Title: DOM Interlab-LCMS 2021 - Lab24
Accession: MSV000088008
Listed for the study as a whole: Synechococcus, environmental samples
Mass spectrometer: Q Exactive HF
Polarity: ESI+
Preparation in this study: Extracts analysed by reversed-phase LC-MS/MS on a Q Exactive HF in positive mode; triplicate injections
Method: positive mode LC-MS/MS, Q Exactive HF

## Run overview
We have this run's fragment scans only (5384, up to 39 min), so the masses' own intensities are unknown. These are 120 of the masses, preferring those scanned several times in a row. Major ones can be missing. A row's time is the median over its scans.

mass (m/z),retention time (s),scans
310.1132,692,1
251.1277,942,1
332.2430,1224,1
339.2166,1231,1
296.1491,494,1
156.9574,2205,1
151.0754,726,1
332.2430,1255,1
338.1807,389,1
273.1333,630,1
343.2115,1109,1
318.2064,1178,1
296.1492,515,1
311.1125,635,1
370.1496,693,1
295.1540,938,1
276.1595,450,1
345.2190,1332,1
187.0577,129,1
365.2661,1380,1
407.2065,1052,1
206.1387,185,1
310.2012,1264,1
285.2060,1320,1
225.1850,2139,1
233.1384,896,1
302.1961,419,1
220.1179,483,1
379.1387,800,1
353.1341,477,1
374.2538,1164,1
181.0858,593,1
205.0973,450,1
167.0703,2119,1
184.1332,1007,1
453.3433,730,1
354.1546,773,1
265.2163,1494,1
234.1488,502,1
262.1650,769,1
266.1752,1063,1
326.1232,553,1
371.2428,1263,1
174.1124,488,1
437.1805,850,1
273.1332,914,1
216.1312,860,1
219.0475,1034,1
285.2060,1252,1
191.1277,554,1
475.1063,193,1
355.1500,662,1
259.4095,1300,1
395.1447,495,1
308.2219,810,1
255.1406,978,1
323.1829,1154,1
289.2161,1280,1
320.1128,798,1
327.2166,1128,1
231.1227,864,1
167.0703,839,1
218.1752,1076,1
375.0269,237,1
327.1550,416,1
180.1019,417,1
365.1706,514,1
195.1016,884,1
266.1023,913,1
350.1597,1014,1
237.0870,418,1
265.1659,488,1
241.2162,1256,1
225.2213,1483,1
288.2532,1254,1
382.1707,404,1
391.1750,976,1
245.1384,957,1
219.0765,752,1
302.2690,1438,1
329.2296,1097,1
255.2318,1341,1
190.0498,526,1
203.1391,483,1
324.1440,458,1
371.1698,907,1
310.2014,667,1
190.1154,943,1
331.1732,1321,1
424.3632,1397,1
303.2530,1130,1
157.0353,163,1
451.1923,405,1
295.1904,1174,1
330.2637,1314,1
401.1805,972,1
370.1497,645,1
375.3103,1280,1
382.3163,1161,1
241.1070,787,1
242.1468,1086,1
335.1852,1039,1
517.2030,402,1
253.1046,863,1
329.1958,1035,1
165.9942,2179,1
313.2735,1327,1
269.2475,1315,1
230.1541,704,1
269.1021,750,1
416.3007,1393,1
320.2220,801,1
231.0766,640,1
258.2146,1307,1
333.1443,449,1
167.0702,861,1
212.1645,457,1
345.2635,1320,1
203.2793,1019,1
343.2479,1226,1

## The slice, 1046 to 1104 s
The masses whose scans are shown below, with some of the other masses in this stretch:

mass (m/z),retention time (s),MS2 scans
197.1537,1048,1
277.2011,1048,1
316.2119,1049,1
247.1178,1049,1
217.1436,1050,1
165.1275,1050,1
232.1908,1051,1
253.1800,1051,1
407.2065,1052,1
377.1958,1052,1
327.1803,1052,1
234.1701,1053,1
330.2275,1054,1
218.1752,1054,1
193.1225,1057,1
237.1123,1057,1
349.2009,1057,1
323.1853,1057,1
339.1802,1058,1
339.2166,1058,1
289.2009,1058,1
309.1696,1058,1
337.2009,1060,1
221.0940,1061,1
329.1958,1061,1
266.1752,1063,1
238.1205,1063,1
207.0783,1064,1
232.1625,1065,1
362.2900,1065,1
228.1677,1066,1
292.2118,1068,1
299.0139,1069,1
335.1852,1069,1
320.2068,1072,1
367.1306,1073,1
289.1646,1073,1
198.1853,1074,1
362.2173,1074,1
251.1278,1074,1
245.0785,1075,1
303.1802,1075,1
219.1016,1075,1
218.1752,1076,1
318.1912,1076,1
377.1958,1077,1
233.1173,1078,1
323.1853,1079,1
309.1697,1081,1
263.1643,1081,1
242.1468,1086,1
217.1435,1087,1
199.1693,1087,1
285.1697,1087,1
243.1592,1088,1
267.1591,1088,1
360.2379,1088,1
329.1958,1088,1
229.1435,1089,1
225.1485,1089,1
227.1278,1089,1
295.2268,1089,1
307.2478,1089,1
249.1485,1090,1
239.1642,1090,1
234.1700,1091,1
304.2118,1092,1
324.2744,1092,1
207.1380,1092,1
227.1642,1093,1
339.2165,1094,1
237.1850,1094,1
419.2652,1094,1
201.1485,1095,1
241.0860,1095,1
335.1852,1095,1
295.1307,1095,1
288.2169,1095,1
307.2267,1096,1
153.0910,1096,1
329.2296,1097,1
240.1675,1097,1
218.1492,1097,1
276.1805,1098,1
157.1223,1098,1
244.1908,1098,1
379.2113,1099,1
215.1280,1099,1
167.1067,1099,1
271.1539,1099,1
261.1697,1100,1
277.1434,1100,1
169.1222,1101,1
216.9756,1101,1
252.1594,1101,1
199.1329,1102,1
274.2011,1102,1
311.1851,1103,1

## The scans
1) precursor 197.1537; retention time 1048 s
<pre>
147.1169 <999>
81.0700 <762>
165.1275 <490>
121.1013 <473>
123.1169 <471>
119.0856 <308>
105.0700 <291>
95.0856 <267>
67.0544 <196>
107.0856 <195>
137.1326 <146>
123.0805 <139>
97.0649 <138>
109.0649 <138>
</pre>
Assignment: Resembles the [M+H]+ spectrum of FA 12:2;O2 (m/z 229.1434); the precursor differs by -O2. (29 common, 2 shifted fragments) So [M+H]+ of C12H20O2. Probably two oxygens fewer; the site is not known. The scaffold is a hypothesis.
Peaks:
  67.0544 C5H7+
  81.0700 C6H9+
  95.0856 C7H11+
  97.0649 C6H9O+
  105.0700 C8H9+
  107.0856 C8H11+ (C4H10O2 lost)
  109.0649 C7H9O+ (C5H12O lost)
  119.0856 C9H11+
  121.1013 C9H13+ (C3H8O2 lost)
  123.0805 C8H11O+ (C4H10O lost)
  123.1169 C9H15+ (C3H6O2 lost)
  137.1326 C10H17+ (C2H4O2 lost)
  147.1169 C11H15+
  165.1275 C11H17O+ (CH4O lost)

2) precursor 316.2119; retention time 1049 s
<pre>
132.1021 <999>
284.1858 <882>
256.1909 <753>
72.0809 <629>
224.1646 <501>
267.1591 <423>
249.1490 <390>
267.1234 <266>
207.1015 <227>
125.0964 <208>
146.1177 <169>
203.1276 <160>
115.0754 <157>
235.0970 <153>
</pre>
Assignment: C16H30NO5+; most likely C16H29NO5 as [M+H]+. No structure assigned.
Peaks:
  72.0809 C4H10N+
  115.0754 C6H11O2+
  125.0964 C8H13O+
  132.1021 C6H14NO2+
  146.1177 C7H16NO2+
  203.1276 C10H19O4+
  224.1646 C13H22NO2+ (C3H8O3 lost)
  249.1490 C15H21O3+
  256.1909 C14H26NO3+ (C2H4O2 lost)
  267.1591 C15H23O4+
  284.1858 C15H26NO4+ (CH4O lost)

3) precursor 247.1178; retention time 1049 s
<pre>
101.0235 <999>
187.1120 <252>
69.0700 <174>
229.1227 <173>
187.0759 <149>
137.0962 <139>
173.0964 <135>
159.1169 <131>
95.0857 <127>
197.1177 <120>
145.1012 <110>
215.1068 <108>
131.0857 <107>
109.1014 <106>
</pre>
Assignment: C11H19O6+; most likely C11H18O6 as [M+H]+. No structure assigned.
Peaks:
  69.0700 C5H9+
  95.0857 C7H11+
  101.0235 C4H5O3+
  109.1014 C8H13+
  131.0857 C10H11+
  137.0962 C9H13O+

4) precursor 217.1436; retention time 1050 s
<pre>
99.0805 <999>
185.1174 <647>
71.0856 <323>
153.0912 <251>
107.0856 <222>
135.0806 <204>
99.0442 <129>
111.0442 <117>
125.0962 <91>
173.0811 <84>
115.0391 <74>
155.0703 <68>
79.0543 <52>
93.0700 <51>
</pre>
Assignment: C11H21O4+; most likely C11H20O4 as [M+H]+. No structure assigned.
Peaks:
  71.0856 C5H11+
  79.0543 C6H7+
  93.0700 C7H9+
  99.0442 C5H7O2+
  99.0805 C6H11O+
  107.0856 C8H11+
  111.0442 C6H7O2+
  115.0391 C5H7O3+
  125.0962 C8H13O+ (C3H8O3 lost)
  135.0806 C9H11O+
  153.0912 C9H13O2+
  155.0703 C8H11O3+
  173.0811 C8H13O4+ (C3H8 lost)
  185.1174 C10H17O3+ (CH4O lost)

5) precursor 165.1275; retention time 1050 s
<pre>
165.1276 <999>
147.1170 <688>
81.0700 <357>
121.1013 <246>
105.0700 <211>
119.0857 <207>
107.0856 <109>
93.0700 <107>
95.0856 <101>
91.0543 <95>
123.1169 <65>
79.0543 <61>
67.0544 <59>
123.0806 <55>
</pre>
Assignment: Composition C11H17O+; not identified further. Likely class: Organooxygen compounds.
Peaks:
  67.0544 C5H7+ (C6H10O lost)
  79.0543 C6H7+ (C5H10O lost)
  81.0700 C6H9+ (C5H8O lost)
  91.0543 C7H7+ (C4H10O lost)
  93.0700 C7H9+ (C4H8O lost)
  95.0856 C7H11+ (C4H6O lost)
  105.0700 C8H9+ (C3H8O lost)
  107.0856 C8H11+ (C3H6O lost)
  119.0857 C9H11+ (C2H6O lost)
  121.1013 C9H13+ (C2H4O lost)
  123.0806 C8H11O+ (C3H6 lost)
  123.1169 C9H15+ (C2H2O lost)
  147.1170 C11H15+ (H2O lost)
  165.1276 C11H17O+ precursor

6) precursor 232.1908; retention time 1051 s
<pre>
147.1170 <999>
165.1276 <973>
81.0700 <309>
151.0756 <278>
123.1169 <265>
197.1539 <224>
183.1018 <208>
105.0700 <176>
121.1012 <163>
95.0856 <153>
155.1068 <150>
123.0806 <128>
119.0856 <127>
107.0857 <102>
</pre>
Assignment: C12H26NO3+; most likely C12H22O3 as [M+NH4]+. No structure assigned.
Peaks:
  81.0700 C6H9+
  95.0856 C7H11+
  105.0700 C8H9+
  107.0857 C8H11+
  119.0856 C9H11+
  121.1012 C9H13+
  123.0806 C8H11O+
  123.1169 C9H15+
  147.1170 C11H15+
  155.1068 C9H15O2+
  165.1276 C11H17O+
  197.1539 C12H21O2+ (H2O + NH3 lost)

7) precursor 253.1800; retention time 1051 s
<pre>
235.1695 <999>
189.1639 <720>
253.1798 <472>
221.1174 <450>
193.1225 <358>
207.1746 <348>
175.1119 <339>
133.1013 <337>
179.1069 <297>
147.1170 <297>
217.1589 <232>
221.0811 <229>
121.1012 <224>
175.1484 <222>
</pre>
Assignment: C15H25O3+; most likely C15H24O3 as [M+H]+. No structure assigned.
Peaks:
  121.1012 C9H13+
  133.1013 C10H13+
  147.1170 C11H15+
  175.1119 C12H15O+
  175.1484 C13H19+ (C2H6O3 lost)
  179.1069 C11H15O2+ (C4H10O lost)
  189.1639 C14H21+ (CH2O2 + H2O lost)
  193.1225 C12H17O2+ (C3H8O lost)
  207.1746 C14H23O+ (CH2O2 lost)
  217.1589 C15H21O+ (2 H2O lost)
  235.1695 C15H23O2+ (H2O lost)
  253.1798 C15H25O3+ precursor

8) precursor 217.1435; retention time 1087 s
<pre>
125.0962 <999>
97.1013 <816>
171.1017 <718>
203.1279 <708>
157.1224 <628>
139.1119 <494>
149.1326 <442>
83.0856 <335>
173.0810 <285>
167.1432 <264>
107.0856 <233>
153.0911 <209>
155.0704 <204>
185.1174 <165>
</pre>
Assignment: C11H21O4+; most likely C11H20O4 as [M+H]+. No structure assigned.
Peaks:
  83.0856 C6H11+
  97.1013 C7H13+
  107.0856 C8H11+
  125.0962 C8H13O+ (C3H8O3 lost)
  139.1119 C9H15O+ (C2H6O3 lost)
  153.0911 C9H13O2+
  155.0704 C8H11O3+
  157.1224 C9H17O2+ (C2H4O2 lost)
  171.1017 C9H15O3+ (C2H6O lost)
  173.0810 C8H13O4+ (C3H8 lost)
  185.1174 C10H17O3+ (CH4O lost)
  203.1279 C10H19O4+ (CH2 lost)

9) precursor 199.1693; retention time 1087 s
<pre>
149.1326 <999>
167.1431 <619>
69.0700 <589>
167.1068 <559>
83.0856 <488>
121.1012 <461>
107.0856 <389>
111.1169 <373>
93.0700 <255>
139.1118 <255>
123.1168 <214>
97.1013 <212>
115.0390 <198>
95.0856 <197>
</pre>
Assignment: Composition C12H23O2+; not identified further.
Peaks:
  69.0700 C5H9+
  83.0856 C6H11+
  93.0700 C7H9+
  95.0856 C7H11+
  97.1013 C7H13+
  107.0856 C8H11+
  111.1169 C8H15+ (C4H8O2 lost)
  121.1012 C9H13+
  123.1168 C9H15+ (C3H8O2 lost)
  139.1118 C9H15O+ (C3H8O lost)
  149.1326 C11H17+
  167.1431 C11H19O+ (CH4O lost)

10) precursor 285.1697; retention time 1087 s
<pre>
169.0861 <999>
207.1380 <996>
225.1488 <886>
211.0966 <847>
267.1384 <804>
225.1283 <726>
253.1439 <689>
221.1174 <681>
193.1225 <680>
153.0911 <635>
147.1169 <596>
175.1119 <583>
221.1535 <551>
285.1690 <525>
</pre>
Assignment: C15H25O5+; most likely C15H24O5 as [M+H]+. No structure assigned.
Peaks:
  147.1169 C11H15+
  153.0911 C9H13O2+
  169.0861 C9H13O3+
  175.1119 C12H15O+
  193.1225 C12H17O2+ (C3H8O3 lost)
  207.1380 C13H19O2+ (C2H6O3 lost)
  211.0966 C11H15O4+ (C4H10O lost)
  221.1174 C13H17O3+
  221.1535 C14H21O2+ (CH2O2 + H2O lost)
  225.1488 C13H21O3+ (C2H4O2 lost)
  253.1439 C14H21O4+ (CH4O lost)
  285.1690 C15H25O5+ precursor

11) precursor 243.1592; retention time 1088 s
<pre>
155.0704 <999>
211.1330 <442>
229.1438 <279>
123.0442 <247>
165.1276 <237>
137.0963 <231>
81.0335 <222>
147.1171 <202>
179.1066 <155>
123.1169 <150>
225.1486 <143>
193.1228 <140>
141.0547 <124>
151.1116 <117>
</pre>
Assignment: Composition C13H23O4+; not identified further.
Peaks:
  81.0335 C5H5O+
  123.0442 C7H7O2+
  123.1169 C9H15+
  137.0963 C9H13O+
  141.0547 C7H9O3+
  147.1171 C11H15+
  151.1116 C10H15O+ (C3H8O3 lost)
  155.0704 C8H11O3+ (C5H12O lost)
  165.1276 C11H17O+ (C2H6O3 lost)
  179.1066 C11H15O2+
  193.1228 C12H17O2+
  211.1330 C12H19O3+ (CH4O lost)
  225.1486 C13H21O3+ (H2O lost)
  229.1438 C12H21O4+ (CH2 lost)

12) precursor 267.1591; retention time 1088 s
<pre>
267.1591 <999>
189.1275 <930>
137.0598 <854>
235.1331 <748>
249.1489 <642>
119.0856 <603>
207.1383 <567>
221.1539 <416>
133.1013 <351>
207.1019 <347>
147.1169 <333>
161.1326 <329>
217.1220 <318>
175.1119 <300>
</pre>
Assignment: Composition C15H23O4+; not identified further.
Peaks:
  119.0856 C9H11+
  133.1013 C10H13+
  137.0598 C8H9O2+
  147.1169 C11H15+
  161.1326 C12H17+
  175.1119 C12H15O+ (C3H8O3 lost)
  189.1275 C13H17O+ (C2H6O3 lost)
  207.1019 C12H15O3+ (C3H8O lost)
  207.1383 C13H19O2+ (C2H4O2 lost)
  217.1220 C14H17O2+
  221.1539 C14H21O2+ (CH2O2 lost)
  235.1331 C14H19O3+ (CH4O lost)
  249.1489 C15H21O3+ (H2O lost)
  267.1591 C15H23O4+ precursor

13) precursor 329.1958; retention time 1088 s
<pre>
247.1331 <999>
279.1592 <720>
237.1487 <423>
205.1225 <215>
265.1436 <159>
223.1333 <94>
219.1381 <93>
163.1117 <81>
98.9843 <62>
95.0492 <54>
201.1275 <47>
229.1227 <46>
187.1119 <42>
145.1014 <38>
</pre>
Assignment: C17H29O6+; most likely C17H28O6 as [M+H]+. No structure assigned.
Peaks:
  95.0492 C6H7O+
  163.1117 C11H15O+
  201.1275 C14H17O+
  219.1381 C14H19O2+
  223.1333 C13H19O3+
  229.1227 C15H17O2+
  237.1487 C14H21O3+ (C3H8O3 lost)
  247.1331 C15H19O3+
  265.1436 C15H21O4+
  279.1592 C16H23O4+

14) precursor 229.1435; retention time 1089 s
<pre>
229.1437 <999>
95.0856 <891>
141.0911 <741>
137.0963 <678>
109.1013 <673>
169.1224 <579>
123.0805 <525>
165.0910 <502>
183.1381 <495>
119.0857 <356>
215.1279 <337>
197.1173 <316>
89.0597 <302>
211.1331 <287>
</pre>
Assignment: Composition C12H21O4+; not identified further.
Peaks:
  89.0597 C4H9O2+
  95.0856 C7H11+
  109.1013 C8H13+
  119.0857 C9H11+
  123.0805 C8H11O+
  137.0963 C9H13O+ (C3H8O3 lost)
  141.0911 C8H13O2+ (C4H8O2 lost)
  165.0910 C10H13O2+
  169.1224 C10H17O2+ (C2H4O2 lost)
  183.1381 C11H19O2+ (CH2O2 lost)
  197.1173 C11H17O3+ (CH4O lost)
  211.1331 C12H19O3+ (H2O lost)
  215.1279 C11H19O4+ (CH2 lost)
  229.1437 C12H21O4+ precursor

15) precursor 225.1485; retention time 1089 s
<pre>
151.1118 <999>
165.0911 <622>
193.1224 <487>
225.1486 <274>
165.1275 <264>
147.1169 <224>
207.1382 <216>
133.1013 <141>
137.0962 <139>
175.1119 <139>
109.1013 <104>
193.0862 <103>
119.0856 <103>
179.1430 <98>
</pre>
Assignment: Composition C13H21O3+; not identified further.
Peaks:
  109.1013 C8H13+
  119.0856 C9H11+
  133.1013 C10H13+ (C3H8O3 lost)
  137.0962 C9H13O+ (C4H8O2 lost)
  147.1169 C11H15+ (C2H6O3 lost)
  151.1118 C10H15O+ (C3H6O2 lost)
  165.0911 C10H13O2+ (C3H8O lost)
  165.1275 C11H17O+ (C2H4O2 lost)
  175.1119 C12H15O+
  179.1430 C12H19O+ (CH2O2 lost)
  193.1224 C12H17O2+ (CH4O lost)
  207.1382 C13H19O2+ (H2O lost)
  225.1486 C13H21O3+ precursor

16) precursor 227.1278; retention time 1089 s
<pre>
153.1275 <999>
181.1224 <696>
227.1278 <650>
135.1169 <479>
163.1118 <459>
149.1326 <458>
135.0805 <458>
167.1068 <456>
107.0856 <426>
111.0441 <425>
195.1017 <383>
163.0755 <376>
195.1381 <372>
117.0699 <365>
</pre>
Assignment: Composition C12H19O4+; not identified further.
Peaks:
  107.0856 C8H11+
  111.0441 C6H7O2+
  117.0699 C9H9+
  135.0805 C9H11O+ (C3H8O3 lost)
  135.1169 C10H15+ (C2H4O4 lost)
  149.1326 C11H17+ (CH2O4 lost)
  153.1275 C10H17O+ (C2H2O3 lost)
  163.0755 C10H11O2+
  163.1118 C11H15O+ (CH2O2 + H2O lost)
  167.1068 C10H15O2+ (C2H4O2 lost)
  181.1224 C11H17O2+ (CH2O2 lost)
  195.1017 C11H15O3+ (CH4O lost)
  227.1278 C12H19O4+ precursor

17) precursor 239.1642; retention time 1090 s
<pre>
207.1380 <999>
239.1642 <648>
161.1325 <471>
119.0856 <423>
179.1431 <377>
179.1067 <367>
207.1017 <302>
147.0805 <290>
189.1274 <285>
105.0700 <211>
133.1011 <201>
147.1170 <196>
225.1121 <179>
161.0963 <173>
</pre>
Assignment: C14H23O3+; most likely C14H22O3 as [M+H]+. No structure assigned.
Peaks:
  105.0700 C8H9+
  119.0856 C9H11+
  133.1011 C10H13+
  147.1170 C11H15+ (C3H8O3 lost)
  161.0963 C11H13O+
  161.1325 C12H17+ (C2H6O3 lost)
  179.1067 C11H15O2+ (C3H8O lost)
  179.1431 C12H19O+ (C2H4O2 lost)
  189.1274 C13H17O+
  207.1380 C13H19O2+ (CH4O lost)
  239.1642 C14H23O3+ precursor

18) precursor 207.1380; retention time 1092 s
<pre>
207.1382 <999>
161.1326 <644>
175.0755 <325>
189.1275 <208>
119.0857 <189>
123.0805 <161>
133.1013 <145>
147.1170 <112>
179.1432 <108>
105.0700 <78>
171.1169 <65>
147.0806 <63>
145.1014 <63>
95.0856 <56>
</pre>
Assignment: Composition C13H19O2+; not identified further.
Peaks:
  95.0856 C7H11+
  105.0700 C8H9+
  119.0857 C9H11+ (C4H8O2 lost)
  123.0805 C8H11O+ (C5H8O lost)
  133.1013 C10H13+ (C3H6O2 lost)
  145.1014 C11H13+ (C2H6O2 lost)
  147.0806 C10H11O+ (C3H8O lost)
  147.1170 C11H15+ (C2H4O2 lost)
  161.1326 C12H17+ (CH2O2 lost)
  171.1169 C13H15+ (2 H2O lost)
  179.1432 C12H19O+ (CO lost)
  189.1275 C13H17O+ (H2O lost)
  207.1382 C13H19O2+ precursor

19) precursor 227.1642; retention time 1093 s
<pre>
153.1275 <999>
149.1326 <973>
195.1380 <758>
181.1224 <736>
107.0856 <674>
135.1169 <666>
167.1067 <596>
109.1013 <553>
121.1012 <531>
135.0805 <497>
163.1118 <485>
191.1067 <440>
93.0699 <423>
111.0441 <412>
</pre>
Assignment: C13H23O3+; most likely C13H22O3 as [M+H]+. No structure assigned.
Peaks:
  93.0699 C7H9+
  107.0856 C8H11+
  109.1013 C8H13+
  111.0441 C6H7O2+
  121.1012 C9H13+
  135.1169 C10H15+ (C3H8O3 lost)
  149.1326 C11H17+ (C2H6O3 lost)
  153.1275 C10H17O+ (C3H6O2 lost)
  163.1118 C11H15O+
  167.1067 C10H15O2+ (C3H8O lost)
  181.1224 C11H17O2+ (C2H6O lost)
  195.1380 C12H19O2+ (CH4O lost)

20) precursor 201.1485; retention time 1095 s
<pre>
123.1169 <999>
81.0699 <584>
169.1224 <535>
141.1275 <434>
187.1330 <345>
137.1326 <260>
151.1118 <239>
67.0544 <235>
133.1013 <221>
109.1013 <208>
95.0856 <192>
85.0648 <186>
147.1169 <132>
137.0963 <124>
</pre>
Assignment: Composition C11H21O3+; not identified further.
Peaks:
  67.0544 C5H7+
  81.0699 C6H9+
  85.0648 C5H9O+
  95.0856 C7H11+
  109.1013 C8H13+ (C3H8O3 lost)
  123.1169 C9H15+ (C2H6O3 lost)
  133.1013 C10H13+
  137.0963 C9H13O+
  137.1326 C10H17+ (CH2O2 + H2O lost)
  141.1275 C9H17O+ (C2H4O2 lost)
  147.1169 C11H15+ (3 H2O lost)
  151.1118 C10H15O+
  169.1224 C10H17O2+ (CH4O lost)
  187.1330 C10H19O3+ (CH2 lost)

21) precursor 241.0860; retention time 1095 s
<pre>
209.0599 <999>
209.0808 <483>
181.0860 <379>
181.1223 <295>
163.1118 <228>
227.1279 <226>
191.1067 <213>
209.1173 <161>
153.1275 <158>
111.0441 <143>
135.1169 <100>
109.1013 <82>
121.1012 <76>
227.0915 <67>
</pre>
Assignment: C15H13O3+; most likely C15H12O3 as [M+H]+. No structure assigned. Some main peaks are unassigned, so the spectrum may be mixed.

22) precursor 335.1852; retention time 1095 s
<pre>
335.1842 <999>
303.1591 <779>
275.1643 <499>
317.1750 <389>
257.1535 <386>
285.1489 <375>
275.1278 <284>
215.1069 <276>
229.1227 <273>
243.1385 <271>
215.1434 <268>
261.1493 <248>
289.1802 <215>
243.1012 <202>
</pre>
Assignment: Composition C19H27O5+; not identified further.
Peaks:
  215.1069 C14H15O2+
  215.1434 C15H19O+
  229.1227 C15H17O2+
  243.1385 C16H19O2+ (C3H8O3 lost)
  257.1535 C17H21O2+ (C2H6O3 lost)
  261.1493 C16H21O3+ (C3H6O2 lost)
  275.1278 C16H19O4+ (C3H8O lost)
  275.1643 C17H23O3+ (C2H4O2 lost)
  285.1489 C18H21O3+
  289.1802 C18H25O3+ (CH2O2 lost)
  303.1591 C18H23O4+ (CH4O lost)
  317.1750 C19H25O4+ (H2O lost)
  335.1842 C19H27O5+ precursor

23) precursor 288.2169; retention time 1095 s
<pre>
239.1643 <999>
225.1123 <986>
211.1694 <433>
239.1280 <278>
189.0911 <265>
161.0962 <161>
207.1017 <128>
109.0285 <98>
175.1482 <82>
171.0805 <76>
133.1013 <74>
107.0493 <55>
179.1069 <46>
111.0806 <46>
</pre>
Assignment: C15H30NO4+; most likely C15H26O4 as [M+NH4]+. No structure assigned. Some main peaks are unassigned, so the spectrum may be mixed.

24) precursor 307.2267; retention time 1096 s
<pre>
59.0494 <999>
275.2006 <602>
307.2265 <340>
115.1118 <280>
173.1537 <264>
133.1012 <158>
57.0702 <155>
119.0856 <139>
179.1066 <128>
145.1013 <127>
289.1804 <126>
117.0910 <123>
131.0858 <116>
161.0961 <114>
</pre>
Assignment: Composition C19H31O3+; not identified further.
Peaks:
  57.0702 C4H9+
  59.0494 C3H7O+
  115.1118 C7H15O+
  117.0910 C6H13O2+
  119.0856 C9H11+
  131.0858 C10H11+
  133.1012 C10H13+
  145.1013 C11H13+
  161.0961 C11H13O+
  173.1537 C10H21O2+
  179.1066 C11H15O2+
  275.2006 C18H27O2+ (CH4O lost)
  307.2265 C19H31O3+ precursor

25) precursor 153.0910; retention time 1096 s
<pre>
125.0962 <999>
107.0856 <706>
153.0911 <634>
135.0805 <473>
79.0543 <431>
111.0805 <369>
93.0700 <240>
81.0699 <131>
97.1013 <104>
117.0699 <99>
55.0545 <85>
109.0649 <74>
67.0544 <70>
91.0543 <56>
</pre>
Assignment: Composition C9H13O2+; not identified further.
Peaks:
  55.0545 C4H7+ (C5H6O2 lost)
  67.0544 C5H7+ (C4H6O2 lost)
  79.0543 C6H7+ (C3H6O2 lost)
  81.0699 C6H9+ (C3H4O2 lost)
  91.0543 C7H7+ (C2H6O2 lost)
  93.0700 C7H9+ (C2H4O2 lost)
  97.1013 C7H13+ (C2O2 lost)
  107.0856 C8H11+ (CH2O2 lost)
  109.0649 C7H9O+ (C2H4O lost)
  111.0805 C7H11O+ (C2H2O lost)
  117.0699 C9H9+ (2 H2O lost)
  125.0962 C8H13O+ (CO lost)
  135.0805 C9H11O+ (H2O lost)
  153.0911 C9H13O2+ precursor

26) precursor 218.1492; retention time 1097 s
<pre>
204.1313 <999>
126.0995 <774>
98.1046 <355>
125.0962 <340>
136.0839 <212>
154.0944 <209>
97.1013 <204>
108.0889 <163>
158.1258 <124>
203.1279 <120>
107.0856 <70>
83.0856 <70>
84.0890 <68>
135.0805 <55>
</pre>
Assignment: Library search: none. Formula: undetermined. Low-mass fragments fit 83.0856 C6H11+.

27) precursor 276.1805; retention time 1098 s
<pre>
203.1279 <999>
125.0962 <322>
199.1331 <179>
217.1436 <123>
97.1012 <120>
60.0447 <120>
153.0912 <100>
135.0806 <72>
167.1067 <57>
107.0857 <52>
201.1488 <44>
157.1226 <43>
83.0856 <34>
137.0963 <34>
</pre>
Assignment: Composition C13H26NO5+; not identified further.
Peaks:
  60.0447 C2H6NO+
  97.1012 C7H13+
  107.0857 C8H11+
  125.0962 C8H13O+
  135.0806 C9H11O+
  157.1226 C9H17O2+
  167.1067 C10H15O2+
  199.1331 C11H19O3+ (C2H7NO2 lost)
  201.1488 C11H21O3+ (C2H5NO2 lost)
  203.1279 C10H19O4+ (C3H7NO lost)
  217.1436 C11H21O4+ (C2H5NO lost)

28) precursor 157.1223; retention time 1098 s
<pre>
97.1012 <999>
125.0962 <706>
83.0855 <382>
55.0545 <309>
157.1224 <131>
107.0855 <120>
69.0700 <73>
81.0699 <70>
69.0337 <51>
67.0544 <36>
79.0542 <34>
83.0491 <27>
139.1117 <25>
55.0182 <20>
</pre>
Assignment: Composition C9H17O2+; not identified further.
Peaks:
  55.0545 C4H7+
  69.0337 C4H5O+ (C5H12O lost)
  69.0700 C5H9+ (C4H8O2 lost)
  81.0699 C6H9+ (C3H8O2 lost)
  83.0855 C6H11+ (C3H6O2 lost)
  97.1012 C7H13+ (C2H4O2 lost)
  107.0855 C8H11+
  125.0962 C8H13O+ (CH4O lost)
  157.1224 C9H17O2+ precursor

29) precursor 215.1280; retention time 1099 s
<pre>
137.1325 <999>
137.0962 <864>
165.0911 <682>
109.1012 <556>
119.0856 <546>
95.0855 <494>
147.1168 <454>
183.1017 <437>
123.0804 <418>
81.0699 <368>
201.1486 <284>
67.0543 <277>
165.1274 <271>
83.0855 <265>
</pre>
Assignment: C11H19O4+; most likely C11H18O4 as [M+H]+. No structure assigned.
Peaks:
  67.0543 C5H7+
  81.0699 C6H9+
  83.0855 C6H11+
  95.0855 C7H11+
  109.1012 C8H13+
  119.0856 C9H11+
  123.0804 C8H11O+ (C3H8O3 lost)
  137.0962 C9H13O+ (C2H6O3 lost)
  137.1325 C10H17+ (CH2O4 lost)
  165.0911 C10H13O2+
  183.1017 C10H15O3+ (CH4O lost)

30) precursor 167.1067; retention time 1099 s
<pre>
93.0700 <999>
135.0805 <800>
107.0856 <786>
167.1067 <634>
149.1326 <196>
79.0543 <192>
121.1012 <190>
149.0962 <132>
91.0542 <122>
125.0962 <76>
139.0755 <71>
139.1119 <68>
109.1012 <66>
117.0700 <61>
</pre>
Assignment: Composition C10H15O2+; not identified further.
Peaks:
  79.0543 C6H7+ (C4H8O2 lost)
  91.0542 C7H7+ (C3H8O2 lost)
  93.0700 C7H9+ (C3H6O2 lost)
  107.0856 C8H11+ (C2H4O2 lost)
  109.1012 C8H13+ (C2H2O2 lost)
  117.0700 C9H9+
  121.1012 C9H13+ (CH2O2 lost)
  125.0962 C8H13O+ (C2H2O lost)
  135.0805 C9H11O+ (CH4O lost)
  139.0755 C8H11O2+ (C2H4 lost)
  139.1119 C9H15O+ (CO lost)
  149.0962 C10H13O+ (H2O lost)
  167.1067 C10H15O2+ precursor

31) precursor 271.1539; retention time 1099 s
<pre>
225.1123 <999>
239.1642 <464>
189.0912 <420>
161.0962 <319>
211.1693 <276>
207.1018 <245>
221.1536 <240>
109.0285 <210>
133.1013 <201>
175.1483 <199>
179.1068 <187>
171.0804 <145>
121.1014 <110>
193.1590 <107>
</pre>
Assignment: Composition C14H23O5+; not identified further.
Peaks:
  109.0285 C6H5O2+
  121.1014 C9H13+
  133.1013 C10H13+
  161.0962 C11H13O+
  171.0804 C12H11O+
  175.1483 C13H19+ (CH4O5 lost)
  179.1068 C11H15O2+ (C3H8O3 lost)
  189.0912 C12H13O2+
  193.1590 C13H21O+ (CH2O4 lost)
  207.1018 C12H15O3+
  225.1123 C12H17O4+ (C2H6O lost)

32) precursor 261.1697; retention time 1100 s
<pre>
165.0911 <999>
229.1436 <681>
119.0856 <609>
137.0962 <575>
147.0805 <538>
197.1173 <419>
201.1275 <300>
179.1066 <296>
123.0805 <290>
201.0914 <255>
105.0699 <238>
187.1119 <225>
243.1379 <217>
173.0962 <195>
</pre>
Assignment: C13H25O5+; most likely C13H24O5 as [M+H]+. No structure assigned.
Peaks:
  105.0699 C8H9+
  119.0856 C9H11+
  123.0805 C8H11O+
  137.0962 C9H13O+
  147.0805 C10H11O+
  165.0911 C10H13O2+
  173.0962 C12H13O+
  179.1066 C11H15O2+
  197.1173 C11H17O3+
  229.1436 C12H21O4+ (CH4O lost)

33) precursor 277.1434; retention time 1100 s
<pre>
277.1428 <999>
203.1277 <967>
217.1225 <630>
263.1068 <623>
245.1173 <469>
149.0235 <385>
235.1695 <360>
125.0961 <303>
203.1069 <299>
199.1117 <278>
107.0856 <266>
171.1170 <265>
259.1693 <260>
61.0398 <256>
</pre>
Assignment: Composition C16H21O4+; not identified further.
Peaks:
  107.0856 C8H11+
  125.0961 C8H13O+
  149.0235 C8H5O3+
  171.1170 C13H15+
  199.1117 C14H15O+ (C2H6O3 lost)
  203.1069 C13H15O2+ (C3H6O2 lost)
  217.1225 C14H17O2+ (C2H4O2 lost)
  245.1173 C15H17O3+ (CH4O lost)
  277.1428 C16H21O4+ precursor

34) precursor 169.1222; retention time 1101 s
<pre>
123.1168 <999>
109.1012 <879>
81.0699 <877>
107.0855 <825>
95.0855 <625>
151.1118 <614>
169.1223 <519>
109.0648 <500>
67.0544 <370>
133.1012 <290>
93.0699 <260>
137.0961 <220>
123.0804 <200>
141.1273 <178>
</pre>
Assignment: Composition C10H17O2+; not identified further.
Peaks:
  67.0544 C5H7+
  81.0699 C6H9+ (C4H8O2 lost)
  93.0699 C7H9+ (C3H8O2 lost)
  95.0855 C7H11+ (C3H6O2 lost)
  107.0855 C8H11+ (C2H6O2 lost)
  109.0648 C7H9O+ (C3H8O lost)
  109.1012 C8H13+ (C2H4O2 lost)
  123.0804 C8H11O+ (C2H6O lost)
  123.1168 C9H15+ (CH2O2 lost)
  133.1012 C10H13+ (2 H2O lost)
  137.0961 C9H13O+ (CH4O lost)
  141.1273 C9H17O+ (CO lost)
  151.1118 C10H15O+ (H2O lost)
  169.1223 C10H17O2+ precursor

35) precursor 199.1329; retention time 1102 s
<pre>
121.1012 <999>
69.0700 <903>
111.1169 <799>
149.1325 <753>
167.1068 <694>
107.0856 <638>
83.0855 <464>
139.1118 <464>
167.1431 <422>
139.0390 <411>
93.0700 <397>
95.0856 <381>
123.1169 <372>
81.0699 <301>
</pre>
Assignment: Composition C11H19O3+; not identified further.
Peaks:
  69.0700 C5H9+
  81.0699 C6H9+
  83.0855 C6H11+
  93.0700 C7H9+
  95.0856 C7H11+
  107.0856 C8H11+ (C3H8O3 lost)
  111.1169 C8H15+ (C3H4O3 lost)
  121.1012 C9H13+ (C2H6O3 lost)
  123.1169 C9H15+ (C2H4O3 lost)
  139.1118 C9H15O+ (C2H4O2 lost)
  167.1068 C10H15O2+ (CH4O lost)

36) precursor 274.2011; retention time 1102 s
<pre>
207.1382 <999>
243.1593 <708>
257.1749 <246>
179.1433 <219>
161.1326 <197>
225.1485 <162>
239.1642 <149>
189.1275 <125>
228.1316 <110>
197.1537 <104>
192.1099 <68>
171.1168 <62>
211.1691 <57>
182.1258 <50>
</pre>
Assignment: Composition C14H28NO4+; not identified further.
Peaks:
  161.1326 C12H17+
  171.1168 C13H15+
  179.1433 C12H19O+
  189.1275 C13H17O+
  197.1537 C12H21O2+ (C2H7NO2 lost)
  207.1382 C13H19O2+
  211.1691 C13H23O2+ (CH5NO2 lost)
  225.1485 C13H21O3+
  239.1642 C14H23O3+ (H2O + NH3 lost)
  243.1593 C13H23O4+ (CH5N lost)
  257.1749 C14H25O4+ (NH3 lost)

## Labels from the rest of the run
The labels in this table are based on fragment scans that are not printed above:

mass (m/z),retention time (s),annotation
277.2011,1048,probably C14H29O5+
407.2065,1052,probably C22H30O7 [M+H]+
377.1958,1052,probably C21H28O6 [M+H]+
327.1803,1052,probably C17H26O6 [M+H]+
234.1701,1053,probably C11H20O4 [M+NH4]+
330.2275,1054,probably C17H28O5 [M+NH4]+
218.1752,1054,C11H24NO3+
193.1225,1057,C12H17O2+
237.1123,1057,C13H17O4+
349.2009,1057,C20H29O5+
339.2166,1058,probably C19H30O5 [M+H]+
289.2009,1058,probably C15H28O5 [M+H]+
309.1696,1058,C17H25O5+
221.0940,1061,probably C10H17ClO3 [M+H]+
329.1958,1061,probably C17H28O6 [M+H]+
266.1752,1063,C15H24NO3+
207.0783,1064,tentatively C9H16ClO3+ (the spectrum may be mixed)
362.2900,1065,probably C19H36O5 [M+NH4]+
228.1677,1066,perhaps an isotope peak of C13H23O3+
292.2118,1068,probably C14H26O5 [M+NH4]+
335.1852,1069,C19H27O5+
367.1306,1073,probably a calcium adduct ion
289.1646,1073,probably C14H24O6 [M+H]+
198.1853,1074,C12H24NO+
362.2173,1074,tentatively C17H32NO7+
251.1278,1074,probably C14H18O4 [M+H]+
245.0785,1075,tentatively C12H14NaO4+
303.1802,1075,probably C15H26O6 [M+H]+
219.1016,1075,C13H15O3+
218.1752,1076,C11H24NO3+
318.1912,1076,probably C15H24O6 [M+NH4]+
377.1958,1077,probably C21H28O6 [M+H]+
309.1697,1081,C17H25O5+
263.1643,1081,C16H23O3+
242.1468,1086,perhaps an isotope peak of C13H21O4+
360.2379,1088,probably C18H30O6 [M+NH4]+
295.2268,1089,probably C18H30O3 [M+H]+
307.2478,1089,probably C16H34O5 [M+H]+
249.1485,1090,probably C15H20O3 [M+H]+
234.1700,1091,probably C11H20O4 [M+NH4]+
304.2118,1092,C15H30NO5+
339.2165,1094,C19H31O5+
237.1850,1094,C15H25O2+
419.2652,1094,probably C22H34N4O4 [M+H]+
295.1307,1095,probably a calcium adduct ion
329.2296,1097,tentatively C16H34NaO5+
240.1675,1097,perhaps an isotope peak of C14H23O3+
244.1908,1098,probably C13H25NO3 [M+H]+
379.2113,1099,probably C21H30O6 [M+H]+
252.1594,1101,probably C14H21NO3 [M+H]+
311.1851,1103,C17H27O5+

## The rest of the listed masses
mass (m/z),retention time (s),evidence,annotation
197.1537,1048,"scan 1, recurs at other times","probably C12H20O2 [M+H]+ (perhaps background, or a peak's tail)"
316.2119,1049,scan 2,probably C16H29NO5 [M+H]+
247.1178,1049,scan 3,probably C11H18O6 [M+H]+
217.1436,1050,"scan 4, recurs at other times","probably C11H20O4 [M+H]+ (perhaps background, or a peak's tail)"
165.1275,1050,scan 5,C11H17O+
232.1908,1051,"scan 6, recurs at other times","probably C12H22O3 [M+NH4]+ (perhaps background, or a peak's tail)"
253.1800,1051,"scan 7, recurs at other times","probably C15H24O3 [M+H]+ (perhaps background, or a peak's tail)"
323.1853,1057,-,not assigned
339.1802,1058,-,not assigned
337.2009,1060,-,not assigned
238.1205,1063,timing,probably [M+NH4]+ of the molecule that gives 221.0940 (C10H17ClO3)
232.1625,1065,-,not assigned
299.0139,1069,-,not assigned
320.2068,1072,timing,probably [M+NH4]+ of the molecule that gives 303.1802 (C15H26O6)
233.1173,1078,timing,probably [M+H-H2O]+ of the molecule that gives 251.1278 (C14H18O4)
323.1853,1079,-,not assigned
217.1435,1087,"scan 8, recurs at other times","probably C11H20O4 [M+H]+ (perhaps background, or a peak's tail)"
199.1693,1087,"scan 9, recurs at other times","C12H23O2+ (perhaps background, or a peak's tail)"
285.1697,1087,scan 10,probably C15H24O5 [M+H]+
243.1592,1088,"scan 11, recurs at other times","C13H23O4+ (perhaps background, or a peak's tail)"
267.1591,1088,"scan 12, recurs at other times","C15H23O4+ (perhaps background, or a peak's tail)"
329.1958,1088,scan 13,probably C17H28O6 [M+H]+
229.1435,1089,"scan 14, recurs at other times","C12H21O4+ (perhaps background, or a peak's tail)"
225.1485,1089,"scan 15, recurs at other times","C13H21O3+ (perhaps background, or a peak's tail)"
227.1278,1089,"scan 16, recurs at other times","C12H19O4+ (perhaps background, or a peak's tail)"
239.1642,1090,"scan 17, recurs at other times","probably C14H22O3 [M+H]+ (perhaps background, or a peak's tail)"
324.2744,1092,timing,probably [M+NH4]+ of the molecule that gives 307.2478 (C16H34O5)
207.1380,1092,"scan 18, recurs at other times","C13H19O2+ (perhaps background, or a peak's tail)"
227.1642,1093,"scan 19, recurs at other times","probably C13H22O3 [M+H]+ (perhaps background, or a peak's tail)"
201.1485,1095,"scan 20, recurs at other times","C11H21O3+ (perhaps background, or a peak's tail)"
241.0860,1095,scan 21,probably C15H12O3 [M+H]+ (the spectrum may be mixed)
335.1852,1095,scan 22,C19H27O5+
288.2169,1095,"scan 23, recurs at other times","probably C15H26O4 [M+NH4]+ (the spectrum may be mixed) (perhaps background, or a peak's tail)"
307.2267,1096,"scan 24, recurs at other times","C19H31O3+ (perhaps background, or a peak's tail)"
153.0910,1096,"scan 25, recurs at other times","C9H13O2+ (perhaps background, or a peak's tail)"
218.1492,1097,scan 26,not assigned
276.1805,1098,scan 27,C13H26NO5+
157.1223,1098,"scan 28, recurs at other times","C9H17O2+ (perhaps background, or a peak's tail)"
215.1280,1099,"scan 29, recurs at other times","probably C11H18O4 [M+H]+ (perhaps background, or a peak's tail)"
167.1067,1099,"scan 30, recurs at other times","C10H15O2+ (perhaps background, or a peak's tail)"
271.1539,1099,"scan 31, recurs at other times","C14H23O5+ (perhaps background, or a peak's tail)"
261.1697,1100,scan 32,probably C13H24O5 [M+H]+
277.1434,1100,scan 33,C16H21O4+
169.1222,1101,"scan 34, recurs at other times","C10H17O2+ (perhaps background, or a peak's tail)"
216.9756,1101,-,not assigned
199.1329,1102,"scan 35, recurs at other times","C11H19O3+ (perhaps background, or a peak's tail)"
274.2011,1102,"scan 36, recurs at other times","C14H28NO4+ (perhaps background, or a peak's tail)"

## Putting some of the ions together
- At 1061 s, 2 masses probably come from one molecule, C10H17ClO3: 221.0940 [M+H]+ and 238.1205 [M+NH4]+.
- At 1074 s, 2 masses probably come from one molecule, C14H18O4: 251.1278 [M+H]+ and 233.1173 [M+H-H2O]+.
- At 1075 s, 2 masses probably come from one molecule, C15H26O6: 303.1802 [M+H]+ and 320.2068 [M+NH4]+.
- At 1089 s, 2 masses probably come from one molecule, C16H34O5: 307.2478 [M+H]+ and 324.2744 [M+NH4]+.